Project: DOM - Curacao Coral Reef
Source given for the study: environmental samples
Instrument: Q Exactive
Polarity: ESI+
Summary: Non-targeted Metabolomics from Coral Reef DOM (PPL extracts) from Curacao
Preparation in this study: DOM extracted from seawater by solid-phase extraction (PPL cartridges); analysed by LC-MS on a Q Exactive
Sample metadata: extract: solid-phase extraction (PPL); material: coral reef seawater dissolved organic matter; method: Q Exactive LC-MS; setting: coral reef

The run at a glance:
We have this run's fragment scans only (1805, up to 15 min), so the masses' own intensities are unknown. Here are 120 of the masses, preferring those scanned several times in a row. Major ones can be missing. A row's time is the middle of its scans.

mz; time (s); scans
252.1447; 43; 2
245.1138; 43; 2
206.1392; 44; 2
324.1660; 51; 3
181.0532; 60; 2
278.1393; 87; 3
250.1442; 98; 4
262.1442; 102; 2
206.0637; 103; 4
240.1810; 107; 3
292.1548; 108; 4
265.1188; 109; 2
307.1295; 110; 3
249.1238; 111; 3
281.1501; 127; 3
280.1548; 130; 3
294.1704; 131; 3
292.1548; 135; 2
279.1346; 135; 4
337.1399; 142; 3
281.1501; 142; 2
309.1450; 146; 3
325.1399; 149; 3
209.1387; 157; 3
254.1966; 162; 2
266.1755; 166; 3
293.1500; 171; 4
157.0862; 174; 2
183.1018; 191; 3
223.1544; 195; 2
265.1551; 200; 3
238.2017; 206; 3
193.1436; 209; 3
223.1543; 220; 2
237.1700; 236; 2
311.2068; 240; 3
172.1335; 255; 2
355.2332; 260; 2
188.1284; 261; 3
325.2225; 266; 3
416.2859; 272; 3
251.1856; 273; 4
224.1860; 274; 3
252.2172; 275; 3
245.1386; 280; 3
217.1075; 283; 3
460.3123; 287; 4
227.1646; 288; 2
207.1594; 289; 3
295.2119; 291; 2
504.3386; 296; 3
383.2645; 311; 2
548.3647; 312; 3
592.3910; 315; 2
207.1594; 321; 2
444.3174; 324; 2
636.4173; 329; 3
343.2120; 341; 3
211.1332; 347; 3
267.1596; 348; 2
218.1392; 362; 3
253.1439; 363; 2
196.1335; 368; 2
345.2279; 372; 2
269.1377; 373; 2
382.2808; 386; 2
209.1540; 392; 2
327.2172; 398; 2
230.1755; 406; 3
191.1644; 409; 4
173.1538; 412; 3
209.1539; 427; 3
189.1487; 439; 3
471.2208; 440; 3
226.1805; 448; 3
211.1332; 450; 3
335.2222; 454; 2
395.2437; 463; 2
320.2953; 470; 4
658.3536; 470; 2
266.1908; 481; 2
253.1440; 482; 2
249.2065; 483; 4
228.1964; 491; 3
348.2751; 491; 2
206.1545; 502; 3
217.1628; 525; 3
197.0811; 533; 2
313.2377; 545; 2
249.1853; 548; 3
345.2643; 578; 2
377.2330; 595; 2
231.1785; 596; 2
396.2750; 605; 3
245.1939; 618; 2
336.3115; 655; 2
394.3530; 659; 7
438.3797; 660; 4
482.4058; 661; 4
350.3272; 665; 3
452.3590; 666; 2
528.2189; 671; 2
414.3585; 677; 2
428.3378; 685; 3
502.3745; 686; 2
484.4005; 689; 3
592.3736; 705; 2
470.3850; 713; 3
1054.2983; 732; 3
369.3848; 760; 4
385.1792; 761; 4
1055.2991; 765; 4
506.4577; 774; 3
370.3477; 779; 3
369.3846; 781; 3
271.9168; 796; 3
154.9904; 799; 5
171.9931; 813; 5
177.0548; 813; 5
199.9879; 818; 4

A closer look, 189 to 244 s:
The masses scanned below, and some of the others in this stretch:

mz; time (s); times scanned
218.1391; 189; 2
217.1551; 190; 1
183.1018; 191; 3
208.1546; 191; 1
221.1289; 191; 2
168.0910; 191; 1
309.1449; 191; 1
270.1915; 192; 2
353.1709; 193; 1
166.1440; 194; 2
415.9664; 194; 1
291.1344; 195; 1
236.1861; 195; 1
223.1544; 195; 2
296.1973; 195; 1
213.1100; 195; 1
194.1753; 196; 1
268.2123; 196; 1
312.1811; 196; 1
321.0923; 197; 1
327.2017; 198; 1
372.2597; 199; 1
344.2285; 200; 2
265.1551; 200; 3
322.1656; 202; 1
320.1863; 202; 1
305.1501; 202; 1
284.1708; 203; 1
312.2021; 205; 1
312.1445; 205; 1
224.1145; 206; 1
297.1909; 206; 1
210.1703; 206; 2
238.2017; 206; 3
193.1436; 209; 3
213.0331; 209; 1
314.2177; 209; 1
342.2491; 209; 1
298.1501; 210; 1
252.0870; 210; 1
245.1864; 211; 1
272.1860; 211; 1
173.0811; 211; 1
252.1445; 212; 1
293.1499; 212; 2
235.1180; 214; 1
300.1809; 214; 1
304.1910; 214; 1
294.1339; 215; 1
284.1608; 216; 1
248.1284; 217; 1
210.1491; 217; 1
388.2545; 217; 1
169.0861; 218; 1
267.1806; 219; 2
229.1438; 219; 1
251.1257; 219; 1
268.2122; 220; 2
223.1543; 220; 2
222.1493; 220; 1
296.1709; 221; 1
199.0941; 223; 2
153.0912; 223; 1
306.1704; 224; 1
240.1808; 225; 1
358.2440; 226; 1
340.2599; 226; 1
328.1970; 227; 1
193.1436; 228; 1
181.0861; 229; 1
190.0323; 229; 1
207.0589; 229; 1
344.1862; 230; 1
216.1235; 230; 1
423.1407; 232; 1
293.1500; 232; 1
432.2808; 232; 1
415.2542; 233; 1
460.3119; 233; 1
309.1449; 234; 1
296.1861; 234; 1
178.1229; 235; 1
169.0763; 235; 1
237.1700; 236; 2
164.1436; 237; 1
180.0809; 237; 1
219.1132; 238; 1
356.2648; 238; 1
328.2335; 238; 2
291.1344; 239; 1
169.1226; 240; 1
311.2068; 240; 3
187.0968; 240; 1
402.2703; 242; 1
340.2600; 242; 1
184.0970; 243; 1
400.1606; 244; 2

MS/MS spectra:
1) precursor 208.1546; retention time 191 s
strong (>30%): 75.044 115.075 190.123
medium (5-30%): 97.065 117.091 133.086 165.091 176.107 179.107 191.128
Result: Ion C9H22NO4+, likely [M+NH4]+ of C9H18O4; structure open. A better scan would help confirm this.
Assigned peaks:
- 75.044 C3H7O2+
- 97.065 C6H9O+
- 115.075 C6H11O2+
- 117.091 C6H13O2+
- 133.086 C6H13O3+

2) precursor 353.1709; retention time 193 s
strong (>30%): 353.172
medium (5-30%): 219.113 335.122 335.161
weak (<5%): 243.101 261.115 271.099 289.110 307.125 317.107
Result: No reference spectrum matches. Formula: undetermined. Neutral losses: H2O to 335.161.

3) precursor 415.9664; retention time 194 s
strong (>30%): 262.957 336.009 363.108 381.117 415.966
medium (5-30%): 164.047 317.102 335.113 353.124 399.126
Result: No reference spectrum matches. Formula: undetermined. Neutral losses: SO3 to 336.009.

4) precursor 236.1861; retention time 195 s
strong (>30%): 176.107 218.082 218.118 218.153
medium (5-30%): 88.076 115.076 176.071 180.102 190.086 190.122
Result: Best ion formula, uncertain: C11H26NO4+.

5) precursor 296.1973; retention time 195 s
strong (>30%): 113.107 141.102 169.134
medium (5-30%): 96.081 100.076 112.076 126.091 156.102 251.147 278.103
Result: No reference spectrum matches. Candidate ion formulas, none certain: C15H26N3O3+, score 0.73. Assuming C15H26N3O3+: assigned ions: 169.134 C9H17N2O+, 156.102 C8H14NO2+, 141.102 C7H13N2O+, 126.091 C7H12NO+, 113.107 C6H13N2+, 112.076 C6H10NO+, 100.076 C5H10NO+, 96.081 C6H10N+.

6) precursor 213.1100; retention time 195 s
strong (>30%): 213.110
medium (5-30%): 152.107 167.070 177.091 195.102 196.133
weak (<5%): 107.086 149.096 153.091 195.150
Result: Elutes with scan 1, and the two masses fit one molecule, C9H18O4, as [M+NH4]+ there and [M+Na]+ here. That would make the ion C9H18NaO4+.

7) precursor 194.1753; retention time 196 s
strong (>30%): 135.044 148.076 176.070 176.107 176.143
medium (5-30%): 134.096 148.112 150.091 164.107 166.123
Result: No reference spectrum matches. Formula: undetermined.

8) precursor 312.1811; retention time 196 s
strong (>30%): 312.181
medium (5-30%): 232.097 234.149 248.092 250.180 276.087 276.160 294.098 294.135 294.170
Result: Best ion formula, uncertain: C16H26NO5+.
Assigned peaks:
- 232.097 C13H14NO3+
- 234.149 C14H20NO2+
- 250.180 C15H24NO2+
- 276.160 C16H22NO3+
- 294.170 C16H24NO4+
- 312.181 precursor

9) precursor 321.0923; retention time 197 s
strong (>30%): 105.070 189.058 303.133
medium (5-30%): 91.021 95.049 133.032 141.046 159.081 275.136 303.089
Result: Reads as calcium adduct ion (CaC11H23NO5S+).

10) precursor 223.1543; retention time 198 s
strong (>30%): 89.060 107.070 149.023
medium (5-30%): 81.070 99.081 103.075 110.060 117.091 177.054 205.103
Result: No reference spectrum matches. Formula: undetermined. By mass alone: 117.091 C6H13O2+, 110.060 C6H8NO+, 107.070 C4H11O3+, 103.075 C5H11O2+, 89.060 C4H9O2+.

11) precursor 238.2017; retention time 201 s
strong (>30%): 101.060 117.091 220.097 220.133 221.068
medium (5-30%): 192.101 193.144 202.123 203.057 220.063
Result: Best ion formula, uncertain: C11H28NO4+. A better scan would help confirm this.

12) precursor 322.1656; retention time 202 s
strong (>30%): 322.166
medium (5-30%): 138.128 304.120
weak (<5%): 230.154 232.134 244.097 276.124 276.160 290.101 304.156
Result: Ion C17H24NO5+, likely [M+H]+ of C17H23NO5; structure open.
Assigned peaks:
- 138.128 C9H16N+
- 230.154 C15H20NO+
- 232.134 C14H18NO2+
- 244.097 C14H14NO3+
- 276.124 C15H18NO4+
- 276.160 C16H22NO3+
- 322.166 precursor

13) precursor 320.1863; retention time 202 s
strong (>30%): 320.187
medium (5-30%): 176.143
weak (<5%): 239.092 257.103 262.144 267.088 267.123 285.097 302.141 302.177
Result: Best ion formula, uncertain: C18H26NO4+.
Assigned peaks:
- 176.143 C12H18N+
- 262.144 C15H20NO3+
- 320.187 precursor

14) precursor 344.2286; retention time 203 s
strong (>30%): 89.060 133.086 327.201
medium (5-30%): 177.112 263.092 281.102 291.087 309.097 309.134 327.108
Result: [M+NH4]+ of C14H30O8; probably heptaethylene glycol, OCCOCCOCCOCCOCCOCCOCCO or a near isomer.
Assigned peaks:
- 89.060 C4H9O2+
- 133.086 C6H13O3+
- 177.112 C8H17O4+
- 327.201 C14H31O8+

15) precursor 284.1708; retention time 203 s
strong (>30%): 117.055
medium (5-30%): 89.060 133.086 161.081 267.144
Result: [M+NH4]+ of C11H22O7; best candidate, uncertain: COC(=O)COCCOCCOCCOCCO.
Assigned peaks:
- 89.060 C4H9O2+
- 117.055 C5H9O3+
- 133.086 C6H13O3+
- 267.144 C11H23O7+
Possible structures for C11H22O7 [M+NH4]+ (probability):
- 0.69 COC(=O)COCCOCCOCCOCCO
- 0.31 other

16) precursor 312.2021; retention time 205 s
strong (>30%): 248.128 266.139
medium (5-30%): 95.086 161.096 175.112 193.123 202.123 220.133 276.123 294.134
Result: Ion formula C13H30NO7+; adduct and structure open. A better scan would help confirm this.

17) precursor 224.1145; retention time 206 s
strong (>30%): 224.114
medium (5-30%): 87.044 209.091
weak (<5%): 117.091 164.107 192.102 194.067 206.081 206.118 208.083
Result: Ion C9H14N5O2+, likely [M+H]+ of C9H13N5O2; structure open.
Assigned peaks:
- 87.044 C4H7O2+
- 194.067 C7H8N5O2+
- 208.083 C8H10N5O2+
- 209.091 C8H11N5O2+•
- 224.114 precursor

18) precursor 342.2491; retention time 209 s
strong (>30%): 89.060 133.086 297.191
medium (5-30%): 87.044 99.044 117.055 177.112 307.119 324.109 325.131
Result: Ion C15H36NO7+, likely [M+NH4]+ of C15H32O7; structure open.
Assigned peaks:
- 87.044 C4H7O2+
- 89.060 C4H9O2+
- 99.044 C5H7O2+
- 117.055 C5H9O3+
- 133.086 C6H13O3+
- 177.112 C8H17O4+
- 297.191 C13H29O7+

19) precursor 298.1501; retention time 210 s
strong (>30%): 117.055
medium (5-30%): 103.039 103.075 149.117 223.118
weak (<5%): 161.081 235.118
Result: [M+NH4]+ of C11H20O8; best candidate, uncertain: COC(=O)COCCOCCOCCOCC(=O)O.
Assigned peaks:
- 103.039 C4H7O3+
- 103.075 C5H11O2+
- 117.055 C5H9O3+
- 149.117 C7H17O3+
- 161.081 C7H13O4+
- 223.118 C9H19O6+
- 235.118 C10H19O6+
Possible structures for C11H20O8 [M+NH4]+ (probability):
- 0.57 COC(=O)COCCOCCOCCOCC(=O)O
- 0.43 other

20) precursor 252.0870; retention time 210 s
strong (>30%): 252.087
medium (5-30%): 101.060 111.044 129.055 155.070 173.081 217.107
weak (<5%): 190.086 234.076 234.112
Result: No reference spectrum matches. Formula: undetermined. Neutral losses: H2O to 234.076. By mass alone: 173.081 C8H13O4+, 155.070 C8H11O3+, 129.055 C6H9O3+, 111.044 C6H7O2+, 101.060 C5H9O2+.

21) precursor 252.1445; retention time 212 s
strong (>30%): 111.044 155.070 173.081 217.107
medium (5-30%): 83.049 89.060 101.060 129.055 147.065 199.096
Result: [M+NH4]+ of C10H18O6; best candidate, uncertain: 6-[2-(2-hydroxyethoxy)ethoxy]-6-oxohexanoic acid, O=C(O)CCCCC(=O)OCCOCCO.
Assigned peaks:
- 83.049 C5H7O+
- 89.060 C4H9O2+
- 101.060 C5H9O2+
- 111.044 C6H7O2+
- 129.055 C6H9O3+
- 147.065 C6H11O4+
- 155.070 C8H11O3+
- 173.081 C8H13O4+
- 199.096 C10H15O4+
- 217.107 C10H17O5+
Possible structures for C10H18O6 [M+NH4]+ (probability):
- 0.64 6-[2-(2-hydroxyethoxy)ethoxy]-6-oxohexanoic acid, O=C(O)CCCCC(=O)OCCOCCO
- 0.15 bis(2-hydroxyethyl) hexanedioate, O=C(CCCCC(=O)OCCO)OCCO
- 0.21 other

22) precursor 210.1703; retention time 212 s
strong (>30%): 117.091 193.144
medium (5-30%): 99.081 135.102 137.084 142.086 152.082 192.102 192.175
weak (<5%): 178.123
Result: Ion C9H24NO4+, likely [M+NH4]+ of C9H20O4; structure open. A better scan would help confirm this.
Assigned peaks:
- 99.081 C6H11O+
- 117.091 C6H13O2+
- 135.102 C6H15O3+
- 193.144 C9H21O4+

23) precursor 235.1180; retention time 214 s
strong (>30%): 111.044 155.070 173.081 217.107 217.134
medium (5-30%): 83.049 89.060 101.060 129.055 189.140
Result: Comes out with scan 21, and together they fit one molecule, C10H18O6, as [M+NH4]+ there and [M+H]+ here. That would make the ion C10H19O6+.
Assigned peaks:
- 83.049 C5H7O+
- 89.060 C4H9O2+
- 101.060 C5H9O2+
- 111.044 C6H7O2+
- 129.055 C6H9O3+
- 155.070 C8H11O3+
- 173.081 C8H13O4+
- 217.107 C10H17O5+
Possible structures for C10H18O6 [M+H]+ (probability):
- 0.53 6-[2-(2-hydroxyethoxy)ethoxy]-6-oxohexanoic acid, O=C(O)CCCCC(=O)OCCOCCO
- 0.18 bis(2-hydroxyethyl) hexanedioate, O=C(CCCCC(=O)OCCO)OCCO
- 0.29 other

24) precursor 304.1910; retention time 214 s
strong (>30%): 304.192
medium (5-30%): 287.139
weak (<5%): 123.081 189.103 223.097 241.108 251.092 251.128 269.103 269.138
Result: Best ion formula, uncertain: C18H26NO3+.

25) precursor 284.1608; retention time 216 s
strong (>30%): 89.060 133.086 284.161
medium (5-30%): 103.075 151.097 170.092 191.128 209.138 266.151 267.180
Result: Best ion formula, uncertain: C13H22N3O4+. A better scan would help confirm this.
Assigned peaks:
- 89.060 C4H9O2+
- 103.075 C5H11O2+
- 133.086 C6H13O3+
- 151.097 C6H15O4+
- 170.092 C7H12N3O2+
- 191.128 C9H19O4+
- 266.151 C13H20N3O3+
- 284.161 precursor

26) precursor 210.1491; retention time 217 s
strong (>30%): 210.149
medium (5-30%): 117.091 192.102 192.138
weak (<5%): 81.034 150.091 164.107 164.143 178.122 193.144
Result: Ion formula C12H20NO2+; adduct and structure open. A better scan would help confirm this.
Assigned peaks:
- 81.034 C5H5O+
- 117.091 C6H13O2+
- 150.091 C9H12NO+
- 164.107 C10H14NO+
- 164.143 C11H18N+
- 178.122 C11H16NO+
- 192.138 C12H18NO+
- 210.149 precursor

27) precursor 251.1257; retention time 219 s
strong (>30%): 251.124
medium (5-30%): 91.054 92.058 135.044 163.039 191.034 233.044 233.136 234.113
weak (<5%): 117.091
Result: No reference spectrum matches. Formula: undetermined. By mass alone: 117.091 C6H13O2+.

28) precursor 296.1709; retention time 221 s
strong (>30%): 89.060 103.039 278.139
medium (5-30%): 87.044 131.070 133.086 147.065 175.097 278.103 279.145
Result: [M+NH4]+ of C12H22O7; best candidate, uncertain: 1,4,7,10,13,16-hexaoxacyclooctadecan-2-one, O=C1COCCOCCOCCOCCOCCO1.
Assigned peaks:
- 87.044 C4H7O2+
- 89.060 C4H9O2+
- 103.039 C4H7O3+
- 131.070 C6H11O3+
- 133.086 C6H13O3+
- 147.065 C6H11O4+
- 175.097 C8H15O4+
Possible structures for C12H22O7 [M+NH4]+ (probability):
- 0.62 1,4,7,10,13,16-hexaoxacyclooctadecan-2-one, O=C1COCCOCCOCCOCCOCCO1
- 0.38 other

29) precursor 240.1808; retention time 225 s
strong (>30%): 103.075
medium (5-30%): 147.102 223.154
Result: Tetraglyme, COCCOCCOCCOCCOC; C10H22O5, [M+NH4]+. No standard was run.
Assigned peaks:
- 103.075 C5H11O2+ (*CCOCCOC)
- 147.102 C7H15O3+ (*CCOCCOCCOC)
- 223.154 C10H23O5+
Possible structures for C10H22O5 [M+NH4]+ (probability):
- 0.97 Tetraglyme, COCCOCCOCCOCCOC
- 0.03 other

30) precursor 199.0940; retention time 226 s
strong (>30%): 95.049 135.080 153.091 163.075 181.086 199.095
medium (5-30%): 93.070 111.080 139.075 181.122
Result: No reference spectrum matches. Formula: undetermined.

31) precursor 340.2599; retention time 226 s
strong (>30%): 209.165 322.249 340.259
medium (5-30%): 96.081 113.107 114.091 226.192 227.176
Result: [M+H]+ of C18H33N3O3; best candidate, uncertain: O=C1CCCCCNC(=O)CCCCCNC(=O)CCCCCN1.
Assigned peaks:
- 96.081 C6H10N+
- 113.107 C6H13N2+
- 114.091 C6H12NO+
- 209.165 C12H21N2O+
- 226.192 C12H24N3O+
- 227.176 C12H23N2O2+
- 322.249 C18H32N3O2+
- 340.259 precursor
Possible structures (probability):
- 0.69 O=C1CCCCCNC(=O)CCCCCNC(=O)CCCCCN1 as [M+H]+
- 0.03 6-[6-(6-aminohexanoylamino)hexanoylamino]hexanoic acid, NCCCCCC(=O)NCCCCCC(=O)NCCCCCC(=O)O as [M+H-H2O]+
- 0.28 other

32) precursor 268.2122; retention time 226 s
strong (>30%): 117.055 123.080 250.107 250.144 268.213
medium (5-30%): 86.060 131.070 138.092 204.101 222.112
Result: Best ion formula, uncertain: C12H30NO5+. The call may need more than this one scan.
Assigned peaks:
- 117.055 C5H9O3+
- 123.080 C8H11O+
- 131.070 C6H11O3+
- 268.213 precursor

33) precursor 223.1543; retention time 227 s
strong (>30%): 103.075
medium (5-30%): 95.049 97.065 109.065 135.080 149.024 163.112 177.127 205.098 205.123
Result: Elutes with scan 29, and the two masses fit one molecule, C10H22O5, as [M+NH4]+ there and [M+H]+ here. [M+H]+ of C10H22O5; a weak lead is Tetraglyme, COCCOCCOCCOCCOC or something close to it.
Assigned peaks:
- 95.049 C6H7O+
- 97.065 C6H9O+
- 103.075 C5H11O2+
- 109.065 C7H9O+
- 135.080 C9H11O+

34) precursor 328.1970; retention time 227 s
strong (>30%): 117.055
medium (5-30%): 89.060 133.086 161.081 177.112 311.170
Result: Likely COC(=O)COCCOCCOCCOCCOCCO (C13H26O8, [M+NH4]+).
Assigned peaks:
- 89.060 C4H9O2+ (*CCOCCO)
- 117.055 C5H9O3+
- 133.086 C6H13O3+ (*CCOCCOCCO)
- 161.081 C7H13O4+
- 177.112 C8H17O4+ (*CCOCCOCCOCCO)
- 311.170 C13H27O8+
Possible structures for C13H26O8 [M+NH4]+ (probability):
- 0.73 COC(=O)COCCOCCOCCOCCOCCO
- 0.27 other

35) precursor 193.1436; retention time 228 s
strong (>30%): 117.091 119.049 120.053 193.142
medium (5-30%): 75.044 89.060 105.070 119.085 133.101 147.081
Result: Ion formula C9H21O4+; adduct and structure open. A better scan would help confirm this.

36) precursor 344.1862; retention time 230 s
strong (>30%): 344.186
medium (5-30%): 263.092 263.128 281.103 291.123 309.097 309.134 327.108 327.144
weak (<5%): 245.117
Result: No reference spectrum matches. Formula: undetermined.

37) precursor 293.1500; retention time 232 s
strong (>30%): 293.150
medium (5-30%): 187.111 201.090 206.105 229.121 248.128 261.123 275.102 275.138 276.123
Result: Ion C15H21N2O4+, likely [M+H]+ of C15H20N2O4; structure open.
Assigned peaks:
- 187.111 C13H15O+
- 206.105 C11H14N2O2+•
- 248.128 C14H18NO3+
- 261.123 C14H17N2O3+
- 276.123 C15H18NO4+
- 293.150 precursor

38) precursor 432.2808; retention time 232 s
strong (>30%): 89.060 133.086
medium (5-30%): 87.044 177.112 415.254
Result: Likely Nonaethylene glycol, OCCOCCOCCOCCOCCOCCOCCOCCOCCO (C18H38O10, [M+NH4]+).
Assigned peaks:
- 87.044 C4H7O2+
- 89.060 C4H9O2+ (*CCOCCO)
- 133.086 C6H13O3+ (*CCOCCOCCO)
- 177.112 C8H17O4+ (*CCOCCOCCOCCO)
- 415.254 C18H39O10+
Possible structures for C18H38O10 [M+NH4]+ (probability):
- 0.88 Nonaethylene glycol, OCCOCCOCCOCCOCCOCCOCCOCCOCCO
- 0.12 other

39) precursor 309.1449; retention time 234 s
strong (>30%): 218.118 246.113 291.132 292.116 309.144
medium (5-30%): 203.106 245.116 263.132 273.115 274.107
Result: Ion formula C15H21N2O5+; adduct and structure open.
Assigned peaks:
- 203.106 C13H15O2+
- 218.118 C13H16NO2+
- 246.113 C14H16NO3+
- 274.107 C15H16NO4+
- 309.144 precursor

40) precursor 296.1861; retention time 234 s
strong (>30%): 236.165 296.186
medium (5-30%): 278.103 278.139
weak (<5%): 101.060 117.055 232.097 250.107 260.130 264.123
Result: Best ion formula, uncertain: C16H26NO4+.
Assigned peaks:
- 101.060 C5H9O2+
- 117.055 C5H9O3+
- 236.165 C14H22NO2+
- 296.186 precursor

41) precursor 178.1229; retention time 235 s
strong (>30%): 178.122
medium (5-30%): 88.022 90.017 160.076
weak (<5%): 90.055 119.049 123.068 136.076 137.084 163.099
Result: Ion formula C11H16NO+; adduct and structure open.

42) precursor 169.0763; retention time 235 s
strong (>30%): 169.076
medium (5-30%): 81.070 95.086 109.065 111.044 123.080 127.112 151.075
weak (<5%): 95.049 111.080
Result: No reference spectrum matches. Formula: undetermined. By mass alone: 95.086 C7H11+, 81.070 C6H9+.

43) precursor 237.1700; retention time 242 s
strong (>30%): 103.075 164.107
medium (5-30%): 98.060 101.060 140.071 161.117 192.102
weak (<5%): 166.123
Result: Ion C11H25O5+, likely [M+H]+ of C11H24O5; structure open.
Assigned peaks:
- 101.060 C5H9O2+
- 103.075 C5H11O2+
- 161.117 C8H17O3+

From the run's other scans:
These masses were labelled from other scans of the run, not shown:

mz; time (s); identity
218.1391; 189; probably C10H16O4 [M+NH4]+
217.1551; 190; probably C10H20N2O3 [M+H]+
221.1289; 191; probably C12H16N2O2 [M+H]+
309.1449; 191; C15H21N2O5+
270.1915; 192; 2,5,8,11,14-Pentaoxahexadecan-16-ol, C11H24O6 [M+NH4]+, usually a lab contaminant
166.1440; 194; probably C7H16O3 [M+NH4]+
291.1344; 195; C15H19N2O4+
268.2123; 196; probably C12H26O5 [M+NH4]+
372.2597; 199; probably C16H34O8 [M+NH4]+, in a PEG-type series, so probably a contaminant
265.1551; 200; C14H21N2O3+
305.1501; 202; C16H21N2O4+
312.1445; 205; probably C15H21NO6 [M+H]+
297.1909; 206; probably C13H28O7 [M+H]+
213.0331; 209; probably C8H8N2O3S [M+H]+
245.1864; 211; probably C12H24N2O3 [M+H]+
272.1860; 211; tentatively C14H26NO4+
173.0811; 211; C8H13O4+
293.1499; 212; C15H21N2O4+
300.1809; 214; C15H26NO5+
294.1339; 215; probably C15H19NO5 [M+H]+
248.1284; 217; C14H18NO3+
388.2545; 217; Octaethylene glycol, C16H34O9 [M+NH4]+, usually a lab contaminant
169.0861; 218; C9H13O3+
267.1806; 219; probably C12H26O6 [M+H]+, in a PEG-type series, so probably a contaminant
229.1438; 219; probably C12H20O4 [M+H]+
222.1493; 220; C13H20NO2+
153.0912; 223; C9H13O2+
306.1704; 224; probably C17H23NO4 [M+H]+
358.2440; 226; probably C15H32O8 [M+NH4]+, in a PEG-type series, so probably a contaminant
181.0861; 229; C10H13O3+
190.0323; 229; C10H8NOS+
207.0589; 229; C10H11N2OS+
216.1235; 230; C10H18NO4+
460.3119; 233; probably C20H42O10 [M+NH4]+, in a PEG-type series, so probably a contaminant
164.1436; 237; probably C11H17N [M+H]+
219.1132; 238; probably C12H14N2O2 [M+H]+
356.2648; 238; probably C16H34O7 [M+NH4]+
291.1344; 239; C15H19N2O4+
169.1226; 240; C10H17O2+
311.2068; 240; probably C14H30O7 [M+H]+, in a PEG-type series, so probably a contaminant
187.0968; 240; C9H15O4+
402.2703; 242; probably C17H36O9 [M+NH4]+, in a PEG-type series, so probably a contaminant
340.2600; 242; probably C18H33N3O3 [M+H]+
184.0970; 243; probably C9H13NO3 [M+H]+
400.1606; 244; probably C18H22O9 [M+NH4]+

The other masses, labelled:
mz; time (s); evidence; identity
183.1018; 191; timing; probably [M+H-H2O]+ of the molecule that gives 218.1391 (C10H16O4)
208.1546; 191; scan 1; probably C9H18O4 [M+NH4]+
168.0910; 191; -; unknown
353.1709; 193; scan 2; unknown
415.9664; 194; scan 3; unknown
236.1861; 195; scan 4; tentatively C11H26NO4+
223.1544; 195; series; likely an ethoxylated polymer, one of a series 44.026 Da apart in neutral mass
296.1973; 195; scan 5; unknown
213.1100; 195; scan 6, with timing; probably [M+Na]+ of the molecule that gives 208.1546 (C9H18O4)
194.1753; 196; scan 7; unknown
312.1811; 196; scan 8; tentatively C16H26NO5+
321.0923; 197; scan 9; probably a calcium adduct ion
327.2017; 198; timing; probably [M+H]+ of the molecule that gives 344.2285 (likely heptaethylene glycol or an isomer), usually a lab contaminant
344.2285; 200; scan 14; likely heptaethylene glycol or an isomer, C14H30O8 [M+NH4]+, usually a lab contaminant
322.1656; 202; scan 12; probably C17H23NO5 [M+H]+
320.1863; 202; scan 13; tentatively C18H26NO4+
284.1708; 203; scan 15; tentatively COC(=O)COCCOCCOCCOCCO, C11H22O7 [M+NH4]+, usually a lab contaminant
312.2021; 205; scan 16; probably C13H30NO7+
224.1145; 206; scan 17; probably C9H13N5O2 [M+H]+
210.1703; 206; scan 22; probably C9H20O4 [M+NH4]+
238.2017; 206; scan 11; tentatively C11H28NO4+
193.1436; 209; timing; probably [M+H]+ of the molecule that gives 210.1703 (C9H20O4)
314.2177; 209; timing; probably [M+NH4]+ of the molecule that gives 297.1909 (C13H28O7)
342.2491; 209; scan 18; probably C15H32O7 [M+NH4]+
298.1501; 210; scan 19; tentatively COC(=O)COCCOCCOCCOCC(=O)O, C11H20O8 [M+NH4]+, usually a lab contaminant
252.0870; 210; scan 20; unknown
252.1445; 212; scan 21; tentatively 6-[2-(2-hydroxyethoxy)ethoxy]-6-oxohexanoic acid, C10H18O6 [M+NH4]+, usually a lab contaminant
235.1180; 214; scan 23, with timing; probably [M+H]+ of the molecule that gives 252.1445 (C10H18O6), usually a lab contaminant
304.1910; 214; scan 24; tentatively C18H26NO3+
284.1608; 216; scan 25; tentatively C13H22N3O4+
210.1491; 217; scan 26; probably C12H20NO2+
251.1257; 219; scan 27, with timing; probably [M+Na]+ of the molecule that gives 229.1438 (C12H20O4)
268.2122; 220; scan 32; tentatively C12H30NO5+
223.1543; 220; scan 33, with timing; probably [M+H]+ of the molecule that gives 240.1808 (Tetraglyme), usually a lab contaminant
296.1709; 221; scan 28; tentatively 1,4,7,10,13,16-hexaoxacyclooctadecan-2-one, C12H22O7 [M+NH4]+, usually a lab contaminant
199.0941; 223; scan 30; unknown
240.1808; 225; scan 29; Tetraglyme, C10H22O5 [M+NH4]+, usually a lab contaminant
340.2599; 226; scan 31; tentatively O=C1CCCCCNC(=O)CCCCCNC(=O)CCCCCN1, C18H33N3O3 [M+H]+, usually a lab contaminant
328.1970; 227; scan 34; likely COC(=O)COCCOCCOCCOCCOCCO, C13H26O8 [M+NH4]+, usually a lab contaminant
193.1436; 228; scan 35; probably C9H21O4+
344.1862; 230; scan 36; unknown
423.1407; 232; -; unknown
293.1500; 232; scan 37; probably C15H20N2O4 [M+H]+
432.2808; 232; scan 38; likely Nonaethylene glycol, C18H38O10 [M+NH4]+, usually a lab contaminant
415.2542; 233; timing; probably [M+H]+ of the molecule that gives 432.2808 (likely Nonaethylene glycol), usually a lab contaminant
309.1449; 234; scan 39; C15H21N2O5+
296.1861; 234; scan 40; tentatively C16H26NO4+
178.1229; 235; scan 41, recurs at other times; probably C11H16NO+ (perhaps background, or a peak's tail)
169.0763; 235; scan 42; unknown
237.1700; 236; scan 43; probably C11H24O5 [M+H]+
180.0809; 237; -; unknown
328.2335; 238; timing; probably [M+NH4]+ of the molecule that gives 311.2068 (C14H30O7), in a PEG-type series, so probably a contaminant

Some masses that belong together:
- At 189 s, 2 masses probably come from one molecule, C10H16O4: 218.1391 [M+NH4]+ and 183.1018 [M+H-H2O]+.
- At 191 s, 2 masses probably come from one molecule, C9H18O4: 208.1546 [M+NH4]+ and 213.1100 [M+Na]+.
- At 200 s, 2 masses probably come from one molecule, likely heptaethylene glycol or an isomer (C14H30O8), usually a lab contaminant: 344.2285 [M+NH4]+ and 327.2017 [M+H]+.
- At 206 s, 2 masses probably come from one molecule, C13H28O7: 297.1909 [M+H]+ and 314.2177 [M+NH4]+.
- At 206 s, 2 masses probably come from one molecule, C9H20O4: 210.1703 [M+NH4]+ and 193.1436 [M+H]+.
- At 212 s, 2 masses probably come from one molecule, tentatively 6-[2-(2-hydroxyethoxy)ethoxy]-6-oxohexanoic acid (C10H18O6), usually a lab contaminant: 252.1445 [M+NH4]+ and 235.1180 [M+H]+.
- At 219 s, 2 masses probably come from one molecule, C12H20O4: 229.1438 [M+H]+ and 251.1257 [M+Na]+.
- At 225 s, 2 masses probably come from one molecule, Tetraglyme (C10H22O5), usually a lab contaminant: 240.1808 [M+NH4]+ and 223.1543 [M+H]+.
- At 232 s, 2 masses probably come from one molecule, likely Nonaethylene glycol (C18H38O10), usually a lab contaminant: 432.2808 [M+NH4]+ and 415.2542 [M+H]+.
- At 240 s, 2 masses probably come from one molecule, C14H30O7, in a PEG-type series, so probably a contaminant: 311.2068 [M+H]+ and 328.2335 [M+NH4]+.